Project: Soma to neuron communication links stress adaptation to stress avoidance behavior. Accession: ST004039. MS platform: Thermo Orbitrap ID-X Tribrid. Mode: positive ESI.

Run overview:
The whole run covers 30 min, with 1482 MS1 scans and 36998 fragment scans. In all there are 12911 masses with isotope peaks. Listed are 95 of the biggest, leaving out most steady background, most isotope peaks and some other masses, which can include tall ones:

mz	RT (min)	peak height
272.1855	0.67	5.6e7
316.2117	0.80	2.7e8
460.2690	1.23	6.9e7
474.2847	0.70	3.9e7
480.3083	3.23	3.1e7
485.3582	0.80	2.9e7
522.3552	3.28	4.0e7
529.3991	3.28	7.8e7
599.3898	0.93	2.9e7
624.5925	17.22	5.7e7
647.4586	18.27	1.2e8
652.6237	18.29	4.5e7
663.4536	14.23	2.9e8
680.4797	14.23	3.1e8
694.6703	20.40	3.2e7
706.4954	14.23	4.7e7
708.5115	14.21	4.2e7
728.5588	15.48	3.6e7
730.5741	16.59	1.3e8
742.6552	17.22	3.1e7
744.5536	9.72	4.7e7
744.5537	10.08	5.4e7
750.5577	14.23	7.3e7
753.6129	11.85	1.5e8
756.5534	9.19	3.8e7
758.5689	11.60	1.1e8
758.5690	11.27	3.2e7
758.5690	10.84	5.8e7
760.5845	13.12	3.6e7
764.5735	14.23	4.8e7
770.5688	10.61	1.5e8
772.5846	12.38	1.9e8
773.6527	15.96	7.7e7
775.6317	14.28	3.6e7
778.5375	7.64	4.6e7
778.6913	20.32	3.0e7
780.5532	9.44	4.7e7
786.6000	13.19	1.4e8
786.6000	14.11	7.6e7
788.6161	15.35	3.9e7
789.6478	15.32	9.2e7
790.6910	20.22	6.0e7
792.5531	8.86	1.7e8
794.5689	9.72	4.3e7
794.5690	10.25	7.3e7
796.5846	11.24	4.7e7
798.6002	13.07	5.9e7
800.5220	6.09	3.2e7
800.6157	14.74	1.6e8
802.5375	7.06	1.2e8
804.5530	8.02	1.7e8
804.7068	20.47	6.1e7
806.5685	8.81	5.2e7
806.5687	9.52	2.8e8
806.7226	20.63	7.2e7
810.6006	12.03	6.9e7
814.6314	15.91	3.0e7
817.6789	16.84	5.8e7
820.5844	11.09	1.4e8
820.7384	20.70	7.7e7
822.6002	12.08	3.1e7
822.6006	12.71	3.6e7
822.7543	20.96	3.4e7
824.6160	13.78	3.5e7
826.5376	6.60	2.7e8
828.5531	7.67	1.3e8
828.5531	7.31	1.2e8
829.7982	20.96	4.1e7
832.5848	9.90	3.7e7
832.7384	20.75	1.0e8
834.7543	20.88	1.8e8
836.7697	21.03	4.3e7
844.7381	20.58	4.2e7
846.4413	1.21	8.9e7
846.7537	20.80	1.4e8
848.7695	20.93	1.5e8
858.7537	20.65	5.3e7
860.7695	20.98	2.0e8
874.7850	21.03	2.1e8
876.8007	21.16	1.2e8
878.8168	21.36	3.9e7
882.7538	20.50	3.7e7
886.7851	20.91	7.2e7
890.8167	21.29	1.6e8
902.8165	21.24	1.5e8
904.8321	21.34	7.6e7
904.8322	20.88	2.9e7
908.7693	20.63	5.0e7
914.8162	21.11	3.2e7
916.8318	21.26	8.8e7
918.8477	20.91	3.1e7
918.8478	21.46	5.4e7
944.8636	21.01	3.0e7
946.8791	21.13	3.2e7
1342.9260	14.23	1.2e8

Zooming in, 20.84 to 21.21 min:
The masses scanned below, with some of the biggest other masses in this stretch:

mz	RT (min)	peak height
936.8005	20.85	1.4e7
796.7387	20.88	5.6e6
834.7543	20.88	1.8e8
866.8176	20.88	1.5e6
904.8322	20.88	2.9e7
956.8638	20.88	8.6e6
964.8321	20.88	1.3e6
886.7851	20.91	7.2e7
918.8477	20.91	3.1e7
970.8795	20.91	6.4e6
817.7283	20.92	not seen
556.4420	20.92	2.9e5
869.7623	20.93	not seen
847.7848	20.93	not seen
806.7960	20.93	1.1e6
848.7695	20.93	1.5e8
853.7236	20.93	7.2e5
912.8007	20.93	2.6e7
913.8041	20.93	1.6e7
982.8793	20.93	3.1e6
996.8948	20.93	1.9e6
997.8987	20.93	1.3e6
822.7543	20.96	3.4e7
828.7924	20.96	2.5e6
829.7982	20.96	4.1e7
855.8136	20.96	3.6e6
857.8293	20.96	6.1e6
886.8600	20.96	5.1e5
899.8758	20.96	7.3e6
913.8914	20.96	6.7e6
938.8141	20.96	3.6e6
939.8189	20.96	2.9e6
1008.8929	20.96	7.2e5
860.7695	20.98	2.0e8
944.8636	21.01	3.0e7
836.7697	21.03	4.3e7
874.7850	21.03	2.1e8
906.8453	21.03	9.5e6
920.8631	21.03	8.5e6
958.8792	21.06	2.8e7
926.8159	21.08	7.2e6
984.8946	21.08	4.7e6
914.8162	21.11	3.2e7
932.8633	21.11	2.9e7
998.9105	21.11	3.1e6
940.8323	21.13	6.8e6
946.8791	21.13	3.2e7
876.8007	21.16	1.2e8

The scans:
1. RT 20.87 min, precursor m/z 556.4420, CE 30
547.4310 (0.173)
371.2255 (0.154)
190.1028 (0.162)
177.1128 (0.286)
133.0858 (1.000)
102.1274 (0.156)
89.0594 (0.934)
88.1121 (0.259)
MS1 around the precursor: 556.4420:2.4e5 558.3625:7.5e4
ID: The ion is C28H62NO9+. Estimated probability 1.00. Likely class: Organooxygen compounds.
Fragment ions:
- 133.0858 C6H13O3+
- 89.0594 C4H9O2+

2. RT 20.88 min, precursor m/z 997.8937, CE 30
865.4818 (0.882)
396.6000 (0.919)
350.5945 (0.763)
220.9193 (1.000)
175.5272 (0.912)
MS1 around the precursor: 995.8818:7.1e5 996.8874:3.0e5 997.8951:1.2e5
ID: Best ion formula, uncertain: C63H117N2O6+. This ion alone may not settle the call. Much of the strong signal is not assigned to this ion.

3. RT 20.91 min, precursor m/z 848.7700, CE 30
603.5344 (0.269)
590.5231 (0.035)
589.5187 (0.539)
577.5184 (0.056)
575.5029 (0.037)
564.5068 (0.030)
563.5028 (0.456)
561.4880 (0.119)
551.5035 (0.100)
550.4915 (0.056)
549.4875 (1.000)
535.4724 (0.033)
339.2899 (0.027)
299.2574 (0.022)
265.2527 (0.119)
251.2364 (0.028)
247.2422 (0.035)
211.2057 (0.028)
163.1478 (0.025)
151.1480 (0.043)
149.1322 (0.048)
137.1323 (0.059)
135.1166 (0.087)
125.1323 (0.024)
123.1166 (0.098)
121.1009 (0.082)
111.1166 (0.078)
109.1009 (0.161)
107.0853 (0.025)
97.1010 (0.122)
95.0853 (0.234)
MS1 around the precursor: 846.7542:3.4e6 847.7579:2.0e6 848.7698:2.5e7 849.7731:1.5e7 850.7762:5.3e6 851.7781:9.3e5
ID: [M+NH4]+ of TG 50:2, C53H98O6 (rule-based lipid annotation).
Fragment ions:
- 603.5344 C39H71O4+
- 589.5187 C38H69O4+
- 577.5184 C37H69O4+
- 563.5028 C36H67O4+
- 561.4880 C36H65O4+
- 551.5035 C35H67O4+
- 549.4875 C35H65O4+
- 265.2527 C18H33O+
- 151.1480 C11H19+
- 149.1322 C11H17+
- 137.1323 C10H17+
- 135.1166 C10H15+
- 123.1166 C9H15+
- 121.1009 C9H13+
- 111.1166 C8H15+
- 109.1009 C8H13+
- 97.1010 C7H13+
- 95.0853 C7H11+

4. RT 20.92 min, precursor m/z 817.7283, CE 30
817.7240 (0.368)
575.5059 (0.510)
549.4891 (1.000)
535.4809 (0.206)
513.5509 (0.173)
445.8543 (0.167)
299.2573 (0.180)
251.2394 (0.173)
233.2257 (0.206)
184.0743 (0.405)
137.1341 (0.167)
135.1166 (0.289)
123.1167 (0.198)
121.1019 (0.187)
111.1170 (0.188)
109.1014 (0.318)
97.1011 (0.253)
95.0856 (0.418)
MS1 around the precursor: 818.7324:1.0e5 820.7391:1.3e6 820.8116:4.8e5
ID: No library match. No formula scored well. Small ions: 135.1166 C10H15+, 123.1167 C9H15+, 111.1170 C8H15+, 109.1014 C8H13+, 97.1011 C7H13+, 95.0856 C7H11+.

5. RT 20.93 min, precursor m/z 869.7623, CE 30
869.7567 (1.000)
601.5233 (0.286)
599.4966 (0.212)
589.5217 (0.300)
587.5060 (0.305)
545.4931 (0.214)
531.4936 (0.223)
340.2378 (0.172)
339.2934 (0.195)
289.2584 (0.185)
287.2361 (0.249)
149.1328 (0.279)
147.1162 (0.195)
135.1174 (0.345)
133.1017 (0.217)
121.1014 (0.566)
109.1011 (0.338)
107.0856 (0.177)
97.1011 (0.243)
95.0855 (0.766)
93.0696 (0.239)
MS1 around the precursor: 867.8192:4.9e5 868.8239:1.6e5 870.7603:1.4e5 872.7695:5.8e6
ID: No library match. No formula scored well. Small ions: 147.1162 C11H15+, 121.1014 C9H13+, 109.1011 C8H13+, 107.0856 C8H11+, 97.1011 C7H13+, 95.0855 C7H11+, 93.0696 C7H9+.

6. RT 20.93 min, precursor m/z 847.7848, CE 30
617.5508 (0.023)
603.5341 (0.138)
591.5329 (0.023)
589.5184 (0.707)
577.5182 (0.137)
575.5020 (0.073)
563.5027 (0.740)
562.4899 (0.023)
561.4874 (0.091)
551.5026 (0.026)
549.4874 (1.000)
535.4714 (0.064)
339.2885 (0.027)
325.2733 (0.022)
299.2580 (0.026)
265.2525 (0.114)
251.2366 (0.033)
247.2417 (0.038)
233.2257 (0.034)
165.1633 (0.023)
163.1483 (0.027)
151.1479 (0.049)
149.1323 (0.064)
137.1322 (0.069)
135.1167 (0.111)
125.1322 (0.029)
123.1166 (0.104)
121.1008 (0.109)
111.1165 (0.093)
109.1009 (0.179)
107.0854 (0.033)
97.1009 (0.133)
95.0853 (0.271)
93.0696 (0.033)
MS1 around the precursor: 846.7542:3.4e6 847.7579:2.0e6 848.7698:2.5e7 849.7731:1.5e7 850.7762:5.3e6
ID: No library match. No formula scored well. Small ions: 149.1323 C11H17+, 137.1322 C10H17+, 135.1167 C10H15+, 123.1166 C9H15+, 121.1008 C9H13+, 111.1165 C8H15+, 109.1009 C8H13+, 97.1009 C7H13+, 95.0853 C7H11+.

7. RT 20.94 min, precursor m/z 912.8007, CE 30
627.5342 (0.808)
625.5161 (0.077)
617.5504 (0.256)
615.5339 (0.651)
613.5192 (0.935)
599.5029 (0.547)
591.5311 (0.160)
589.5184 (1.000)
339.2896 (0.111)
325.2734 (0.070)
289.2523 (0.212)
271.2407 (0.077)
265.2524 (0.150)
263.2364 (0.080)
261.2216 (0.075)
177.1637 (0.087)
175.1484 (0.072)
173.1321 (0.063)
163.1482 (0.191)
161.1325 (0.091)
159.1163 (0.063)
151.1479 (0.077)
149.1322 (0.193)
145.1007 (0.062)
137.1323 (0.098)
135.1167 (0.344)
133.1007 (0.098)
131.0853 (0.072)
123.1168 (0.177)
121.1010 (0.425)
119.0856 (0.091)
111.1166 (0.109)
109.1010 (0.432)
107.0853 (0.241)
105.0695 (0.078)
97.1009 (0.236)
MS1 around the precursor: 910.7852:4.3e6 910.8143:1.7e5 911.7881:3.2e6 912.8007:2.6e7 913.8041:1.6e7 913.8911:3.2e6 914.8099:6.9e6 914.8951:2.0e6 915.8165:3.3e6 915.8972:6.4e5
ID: Lipid: TG 55:5 (C58H102O6, [M+NH4]+). Sum composition; the individual chains are not resolved.
Fragment ions:
- 627.5342 C41H71O4+
- 625.5161 C41H69O4+
- 617.5504 C40H73O4+
- 615.5339 C40H71O4+
- 613.5192 C40H69O4+
- 599.5029 C39H67O4+
- 589.5184 C38H69O4+
- 339.2896 C21H39O3+
- 325.2734 C20H37O3+
- 289.2523 C20H33O+
- 271.2407 C20H31+
- 265.2524 C18H33O+
- 263.2364 C18H31O+
- 261.2216 C18H29O+
- 177.1637 C13H21+
- 175.1484 C13H19+
- 173.1321 C13H17+
- 163.1482 C12H19+
- 161.1325 C12H17+
- 159.1163 C12H15+
- 151.1479 C11H19+
- 149.1322 C11H17+
- 145.1007 C11H13+
- 137.1323 C10H17+
- 135.1167 C10H15+
- 133.1007 C10H13+
- 131.0853 C10H11+
- 123.1168 C9H15+
- 121.1010 C9H13+
- 119.0856 C9H11+
- 111.1166 C8H15+
- 109.1010 C8H13+
- 107.0853 C8H11+
- 105.0695 C8H9+
- 97.1009 C7H13+

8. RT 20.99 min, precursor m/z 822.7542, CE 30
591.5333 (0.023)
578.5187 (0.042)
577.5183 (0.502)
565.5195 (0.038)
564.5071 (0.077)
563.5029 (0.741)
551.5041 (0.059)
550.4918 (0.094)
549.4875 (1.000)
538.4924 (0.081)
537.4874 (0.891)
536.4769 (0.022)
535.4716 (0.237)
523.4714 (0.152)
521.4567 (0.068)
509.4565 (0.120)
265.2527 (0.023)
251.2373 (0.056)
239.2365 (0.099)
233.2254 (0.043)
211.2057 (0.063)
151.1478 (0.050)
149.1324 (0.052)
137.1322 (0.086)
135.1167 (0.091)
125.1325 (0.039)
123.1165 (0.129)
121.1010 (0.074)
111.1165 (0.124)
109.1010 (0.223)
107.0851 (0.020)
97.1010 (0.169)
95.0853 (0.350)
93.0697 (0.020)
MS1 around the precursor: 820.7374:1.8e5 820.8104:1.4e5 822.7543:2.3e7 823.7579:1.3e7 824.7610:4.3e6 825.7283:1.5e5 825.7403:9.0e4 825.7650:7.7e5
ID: Level 3: TG 48:1 | C51H96O6 | [M+NH4]+.
Fragment ions:
- 577.5183 C37H69O4+
- 563.5029 C36H67O4+
- 549.4875 C35H65O4+
- 537.4874 C34H65O4+
- 535.4716 C34H63O4+
- 523.4714 C33H63O4+
- 521.4567 C33H61O4+
- 509.4565 C32H61O4+
- 251.2373 C17H31O+
- 239.2365 C16H31O+
- 233.2254 C17H29+
- 211.2057 C14H27O+
- 151.1478 C11H19+
- 149.1324 C11H17+
- 137.1322 C10H17+
- 135.1167 C10H15+
- 123.1165 C9H15+
- 121.1010 C9H13+
- 111.1165 C8H15+
- 109.1010 C8H13+
- 97.1010 C7H13+
- 95.0853 C7H11+

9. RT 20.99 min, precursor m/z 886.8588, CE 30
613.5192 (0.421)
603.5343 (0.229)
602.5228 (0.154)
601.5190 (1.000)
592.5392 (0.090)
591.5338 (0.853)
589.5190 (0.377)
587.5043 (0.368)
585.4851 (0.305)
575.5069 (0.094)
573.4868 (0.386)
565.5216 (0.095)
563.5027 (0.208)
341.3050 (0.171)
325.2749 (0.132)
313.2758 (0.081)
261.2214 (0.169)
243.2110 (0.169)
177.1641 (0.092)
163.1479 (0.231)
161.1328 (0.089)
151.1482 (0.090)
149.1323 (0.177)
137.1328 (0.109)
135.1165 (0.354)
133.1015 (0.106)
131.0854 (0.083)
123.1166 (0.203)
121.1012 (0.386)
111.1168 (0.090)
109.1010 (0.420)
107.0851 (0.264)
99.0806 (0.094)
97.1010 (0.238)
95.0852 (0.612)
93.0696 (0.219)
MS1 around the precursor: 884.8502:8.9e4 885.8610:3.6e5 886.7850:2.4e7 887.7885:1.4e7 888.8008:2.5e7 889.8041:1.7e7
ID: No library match. No formula scored well. Small ions: 163.1479 C12H19+, 151.1482 C11H19+, 149.1323 C11H17+, 135.1165 C10H15+, 131.0854 C10H11+, 123.1166 C9H15+, 121.1012 C9H13+, 111.1168 C8H15+, 109.1010 C8H13+, 107.0851 C8H11+, 99.0806 C6H11O+, 97.1010 C7H13+, 95.0852 C7H11+, 93.0696 C7H9+. The spectrum may be mixed.

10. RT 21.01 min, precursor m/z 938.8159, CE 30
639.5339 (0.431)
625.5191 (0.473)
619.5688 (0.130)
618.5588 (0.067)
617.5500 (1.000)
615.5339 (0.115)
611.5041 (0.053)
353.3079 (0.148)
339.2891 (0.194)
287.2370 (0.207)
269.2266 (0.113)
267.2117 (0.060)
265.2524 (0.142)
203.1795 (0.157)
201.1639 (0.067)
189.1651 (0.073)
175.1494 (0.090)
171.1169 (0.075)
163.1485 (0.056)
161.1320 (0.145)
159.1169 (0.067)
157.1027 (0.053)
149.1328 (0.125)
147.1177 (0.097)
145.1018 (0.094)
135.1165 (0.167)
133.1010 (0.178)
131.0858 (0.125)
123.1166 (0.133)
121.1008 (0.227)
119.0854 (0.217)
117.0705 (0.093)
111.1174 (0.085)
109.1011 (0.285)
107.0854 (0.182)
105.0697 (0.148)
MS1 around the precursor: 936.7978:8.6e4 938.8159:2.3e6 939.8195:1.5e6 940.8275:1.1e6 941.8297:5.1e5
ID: Likely formula C60H104O6 ([M+NH4]+, ion C60H108NO6+). Estimated probability 1.00. Likely class: Glycerolipids.
Fragment ions:
- 639.5339 C42H71O4+
- 625.5191 C41H69O4+
- 619.5688 C43H73NO+•
- 618.5588 C43H72NO+
- 617.5500 C40H73O4+
- 615.5339 C40H71O4+
- 353.3079 C25H39N+•
- 339.2891 C21H39O3+
- 287.2370 C20H31O+
- 269.2266 C20H29+
- 265.2524 C18H33O+
- 203.1795 C15H23+
- 201.1639 C15H21+
- 171.1169 C13H15+
- 163.1485 C12H19+
- 161.1320 C12H17+
- 159.1169 C12H15+
- 149.1328 C11H17+
- 145.1018 C11H13+
- 135.1165 C10H15+
- 133.1010 C10H13+
- 131.0858 C10H11+
- 123.1166 C9H15+
- 121.1008 C9H13+
- 119.0854 C9H11+
- 117.0705 C9H9+
- 111.1174 C8H15+
- 109.1011 C8H13+
- 107.0854 C8H11+
- 105.0697 C8H9+

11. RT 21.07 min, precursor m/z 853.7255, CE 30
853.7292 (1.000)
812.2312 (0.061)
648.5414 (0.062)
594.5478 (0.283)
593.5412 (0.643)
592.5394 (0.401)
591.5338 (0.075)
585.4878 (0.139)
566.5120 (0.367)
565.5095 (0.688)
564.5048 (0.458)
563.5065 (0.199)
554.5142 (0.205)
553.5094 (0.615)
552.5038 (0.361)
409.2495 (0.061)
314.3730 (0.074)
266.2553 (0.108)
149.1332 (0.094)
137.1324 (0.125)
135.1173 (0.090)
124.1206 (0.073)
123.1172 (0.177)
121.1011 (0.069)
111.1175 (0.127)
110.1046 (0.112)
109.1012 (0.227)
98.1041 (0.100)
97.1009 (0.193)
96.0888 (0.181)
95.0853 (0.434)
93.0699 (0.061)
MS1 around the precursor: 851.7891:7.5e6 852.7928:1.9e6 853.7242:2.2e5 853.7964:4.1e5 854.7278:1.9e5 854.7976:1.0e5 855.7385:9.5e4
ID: Elutes with scan 3, and together they fit one molecule, C53H98O6, as [M+NH4]+ there and [M+Na]+ here. From this scan alone: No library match. No formula scored well. Small ions: 137.1324 C10H17+, 121.1011 C9H13+, 109.1012 C8H13+, 97.1009 C7H13+, 95.0853 C7H11+, 93.0699 C7H9+. The spectrum may be mixed.

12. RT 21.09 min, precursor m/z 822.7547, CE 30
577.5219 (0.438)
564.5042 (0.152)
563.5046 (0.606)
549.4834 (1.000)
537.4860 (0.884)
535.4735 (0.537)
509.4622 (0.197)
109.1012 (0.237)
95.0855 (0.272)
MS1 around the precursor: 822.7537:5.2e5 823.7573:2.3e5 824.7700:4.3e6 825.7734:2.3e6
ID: The ion is C51H100NO6+.

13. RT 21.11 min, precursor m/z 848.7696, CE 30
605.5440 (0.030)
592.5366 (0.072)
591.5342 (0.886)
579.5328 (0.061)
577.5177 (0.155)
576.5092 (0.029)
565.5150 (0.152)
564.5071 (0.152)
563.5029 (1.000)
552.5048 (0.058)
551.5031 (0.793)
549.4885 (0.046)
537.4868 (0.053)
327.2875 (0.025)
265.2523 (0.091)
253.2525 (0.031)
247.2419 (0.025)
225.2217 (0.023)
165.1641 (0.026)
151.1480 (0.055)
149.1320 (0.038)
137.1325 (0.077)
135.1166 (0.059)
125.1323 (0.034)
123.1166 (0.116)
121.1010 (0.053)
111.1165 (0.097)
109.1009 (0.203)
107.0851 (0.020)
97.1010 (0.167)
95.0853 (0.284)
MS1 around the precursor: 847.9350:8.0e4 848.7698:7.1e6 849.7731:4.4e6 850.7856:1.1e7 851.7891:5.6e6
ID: Likely formula C53H98O6 ([M+NH4]+, ion C53H102NO6+). Estimated probability 0.99. Likely class: Glycerolipids.
Fragment ions:
- 591.5342 C38H71O4+
- 579.5328 C37H71O4+
- 577.5177 C37H69O4+
- 563.5029 C36H67O4+
- 551.5031 C35H67O4+
- 537.4868 C34H65O4+
- 265.2523 C18H33O+
- 151.1480 C11H19+
- 137.1325 C10H17+
- 135.1166 C10H15+
- 123.1166 C9H15+
- 121.1010 C9H13+
- 111.1165 C8H15+
- 109.1009 C8H13+
- 97.1010 C7H13+
- 95.0853 C7H11+

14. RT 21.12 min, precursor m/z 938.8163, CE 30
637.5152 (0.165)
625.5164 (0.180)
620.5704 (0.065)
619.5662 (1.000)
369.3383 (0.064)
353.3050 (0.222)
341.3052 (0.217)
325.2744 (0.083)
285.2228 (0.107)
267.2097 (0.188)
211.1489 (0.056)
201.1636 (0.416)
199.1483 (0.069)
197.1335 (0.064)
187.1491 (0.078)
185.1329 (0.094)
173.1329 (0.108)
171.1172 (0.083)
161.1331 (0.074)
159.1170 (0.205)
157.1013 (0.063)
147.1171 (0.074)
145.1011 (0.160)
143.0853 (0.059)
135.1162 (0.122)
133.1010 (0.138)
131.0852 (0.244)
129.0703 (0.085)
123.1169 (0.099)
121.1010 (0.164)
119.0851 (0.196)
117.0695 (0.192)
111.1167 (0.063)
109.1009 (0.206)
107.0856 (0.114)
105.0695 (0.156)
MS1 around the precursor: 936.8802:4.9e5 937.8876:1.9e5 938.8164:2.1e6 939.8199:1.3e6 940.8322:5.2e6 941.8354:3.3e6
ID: Likely formula C60H104O6 ([M+NH4]+, ion C60H108NO6+). Estimated probability 1.00. Likely class: Glycerolipids.
Fragment ions:
- 625.5164 C41H69O4+
- 619.5662 C40H75O4+
- 353.3050 C22H41O3+
- 341.3052 C21H41O3+
- 267.2097 C20H27+
- 201.1636 C15H21+
- 199.1483 C15H19+
- 185.1329 C14H17+
- 173.1329 C13H17+
- 171.1172 C13H15+
- 161.1331 C12H17+
- 159.1170 C12H15+
- 157.1013 C12H13+
- 147.1171 C11H15+
- 145.1011 C11H13+
- 143.0853 C11H11+
- 135.1162 C10H15+
- 133.1010 C10H13+
- 131.0852 C10H11+
- 129.0703 C10H9+
- 123.1169 C9H15+
- 121.1010 C9H13+
- 119.0851 C9H11+
- 117.0695 C9H9+
- 111.1167 C8H15+
- 109.1009 C8H13+
- 107.0856 C8H11+
- 105.0695 C8H9+

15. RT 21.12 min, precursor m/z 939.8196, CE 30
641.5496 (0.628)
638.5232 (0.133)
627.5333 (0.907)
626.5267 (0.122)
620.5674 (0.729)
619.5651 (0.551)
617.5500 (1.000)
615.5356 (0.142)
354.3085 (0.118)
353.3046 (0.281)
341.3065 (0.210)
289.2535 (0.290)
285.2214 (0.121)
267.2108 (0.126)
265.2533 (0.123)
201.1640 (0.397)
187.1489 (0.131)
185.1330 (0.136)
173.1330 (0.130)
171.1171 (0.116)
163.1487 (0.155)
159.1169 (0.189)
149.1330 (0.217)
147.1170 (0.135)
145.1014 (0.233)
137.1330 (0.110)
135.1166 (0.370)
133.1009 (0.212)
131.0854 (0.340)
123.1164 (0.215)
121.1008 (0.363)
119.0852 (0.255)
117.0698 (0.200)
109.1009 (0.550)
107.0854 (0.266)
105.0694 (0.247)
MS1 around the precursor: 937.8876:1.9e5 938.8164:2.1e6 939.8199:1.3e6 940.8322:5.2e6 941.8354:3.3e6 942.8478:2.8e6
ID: The ion is C60H108NO6+. Estimated probability 0.98. Likely class: Glycerolipids. What was isolated is the M+1 isotope of that ion.

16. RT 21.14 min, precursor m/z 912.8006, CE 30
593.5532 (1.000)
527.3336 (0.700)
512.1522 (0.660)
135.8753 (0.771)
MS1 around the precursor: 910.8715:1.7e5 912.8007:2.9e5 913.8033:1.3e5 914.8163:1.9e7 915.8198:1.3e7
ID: Best ion formula, uncertain: C58H106NO6+. This scan alone may not settle the call. Much of the strong signal is not assigned to this ion.

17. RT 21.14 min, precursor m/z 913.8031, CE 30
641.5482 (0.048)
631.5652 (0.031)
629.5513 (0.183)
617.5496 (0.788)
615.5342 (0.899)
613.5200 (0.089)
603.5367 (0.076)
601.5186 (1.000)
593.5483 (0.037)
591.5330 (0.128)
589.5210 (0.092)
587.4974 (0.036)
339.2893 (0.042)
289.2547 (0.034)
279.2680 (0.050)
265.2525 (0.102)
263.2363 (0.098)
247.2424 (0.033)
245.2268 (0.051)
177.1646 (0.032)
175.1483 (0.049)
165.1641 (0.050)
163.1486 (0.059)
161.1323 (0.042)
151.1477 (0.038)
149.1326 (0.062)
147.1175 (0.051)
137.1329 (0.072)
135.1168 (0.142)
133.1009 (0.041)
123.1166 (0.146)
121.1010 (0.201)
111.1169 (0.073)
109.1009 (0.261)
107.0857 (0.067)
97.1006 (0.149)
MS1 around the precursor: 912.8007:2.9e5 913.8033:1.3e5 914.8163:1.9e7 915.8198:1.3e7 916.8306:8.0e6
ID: Best ion formula, uncertain: C58H106NO6+.

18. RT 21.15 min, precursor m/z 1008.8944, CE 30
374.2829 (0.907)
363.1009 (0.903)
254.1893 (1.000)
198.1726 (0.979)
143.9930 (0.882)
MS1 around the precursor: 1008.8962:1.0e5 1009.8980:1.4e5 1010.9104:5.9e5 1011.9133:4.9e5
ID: Best ion formula, uncertain: C65H118NO6+. Estimated probability 0.85. Likely class: Glycerolipids.
Fragment ions:
- 374.2829 C27H36N+
- 254.1893 C18H24N+

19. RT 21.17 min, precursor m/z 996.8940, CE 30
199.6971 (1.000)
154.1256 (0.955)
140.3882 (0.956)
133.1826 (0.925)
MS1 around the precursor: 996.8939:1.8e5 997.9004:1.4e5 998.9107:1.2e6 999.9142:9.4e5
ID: Best ion formula, uncertain: C64H118NO6+. This scan alone may not settle the call. Much of the strong signal is not assigned to this ion.

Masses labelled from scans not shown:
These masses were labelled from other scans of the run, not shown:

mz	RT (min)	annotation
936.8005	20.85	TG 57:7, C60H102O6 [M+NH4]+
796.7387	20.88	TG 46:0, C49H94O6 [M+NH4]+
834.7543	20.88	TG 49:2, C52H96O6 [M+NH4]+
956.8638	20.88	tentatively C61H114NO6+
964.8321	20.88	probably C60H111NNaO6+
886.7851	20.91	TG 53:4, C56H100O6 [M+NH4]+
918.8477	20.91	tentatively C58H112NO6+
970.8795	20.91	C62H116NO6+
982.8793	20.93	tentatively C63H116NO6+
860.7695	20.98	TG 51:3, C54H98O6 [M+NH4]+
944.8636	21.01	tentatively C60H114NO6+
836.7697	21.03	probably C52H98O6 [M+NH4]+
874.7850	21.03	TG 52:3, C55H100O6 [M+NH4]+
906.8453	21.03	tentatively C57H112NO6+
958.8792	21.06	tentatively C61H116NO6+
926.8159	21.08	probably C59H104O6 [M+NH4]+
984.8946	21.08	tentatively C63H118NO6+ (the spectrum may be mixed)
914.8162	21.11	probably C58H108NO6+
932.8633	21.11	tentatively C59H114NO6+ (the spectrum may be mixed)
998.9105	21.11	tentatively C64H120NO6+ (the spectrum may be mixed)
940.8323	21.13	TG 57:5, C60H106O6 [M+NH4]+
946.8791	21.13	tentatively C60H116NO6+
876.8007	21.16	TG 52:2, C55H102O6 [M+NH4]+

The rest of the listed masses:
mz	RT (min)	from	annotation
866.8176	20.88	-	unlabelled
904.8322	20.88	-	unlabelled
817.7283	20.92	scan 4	unlabelled
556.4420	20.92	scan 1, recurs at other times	C28H62NO9+ (perhaps background, or a peak's tail)
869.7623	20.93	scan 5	unlabelled
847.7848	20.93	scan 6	unlabelled
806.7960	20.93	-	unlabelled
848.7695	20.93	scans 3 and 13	TG 50:2, C53H98O6 [M+NH4]+
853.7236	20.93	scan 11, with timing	probably [M+Na]+ of the molecule that gives 848.7695 (TG 50:2)
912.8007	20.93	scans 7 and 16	TG 55:5, C58H102O6 [M+NH4]+
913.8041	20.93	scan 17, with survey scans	probably an isotope peak of 912.8007
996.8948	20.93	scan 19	tentatively C64H118NO6+ (the spectrum may be mixed)
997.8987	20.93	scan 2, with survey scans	probably an isotope peak of 996.8948, and not the ion that its scan alone suggests
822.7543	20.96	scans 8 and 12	TG 48:1, C51H96O6 [M+NH4]+
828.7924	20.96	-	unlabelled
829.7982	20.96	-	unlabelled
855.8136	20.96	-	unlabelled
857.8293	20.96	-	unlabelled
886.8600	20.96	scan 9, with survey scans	probably an isotope peak of 885.8605
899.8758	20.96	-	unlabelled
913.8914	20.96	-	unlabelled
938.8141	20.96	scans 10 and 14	probably C60H104O6 [M+NH4]+
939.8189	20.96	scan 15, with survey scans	probably an isotope peak of 938.8141
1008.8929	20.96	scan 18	tentatively C65H118NO6+
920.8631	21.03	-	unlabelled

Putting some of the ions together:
- At 20.93 min, 2 masses probably come from one molecule, TG 50:2 (C53H98O6): 848.7695 [M+NH4]+ and 853.7236 [M+Na]+.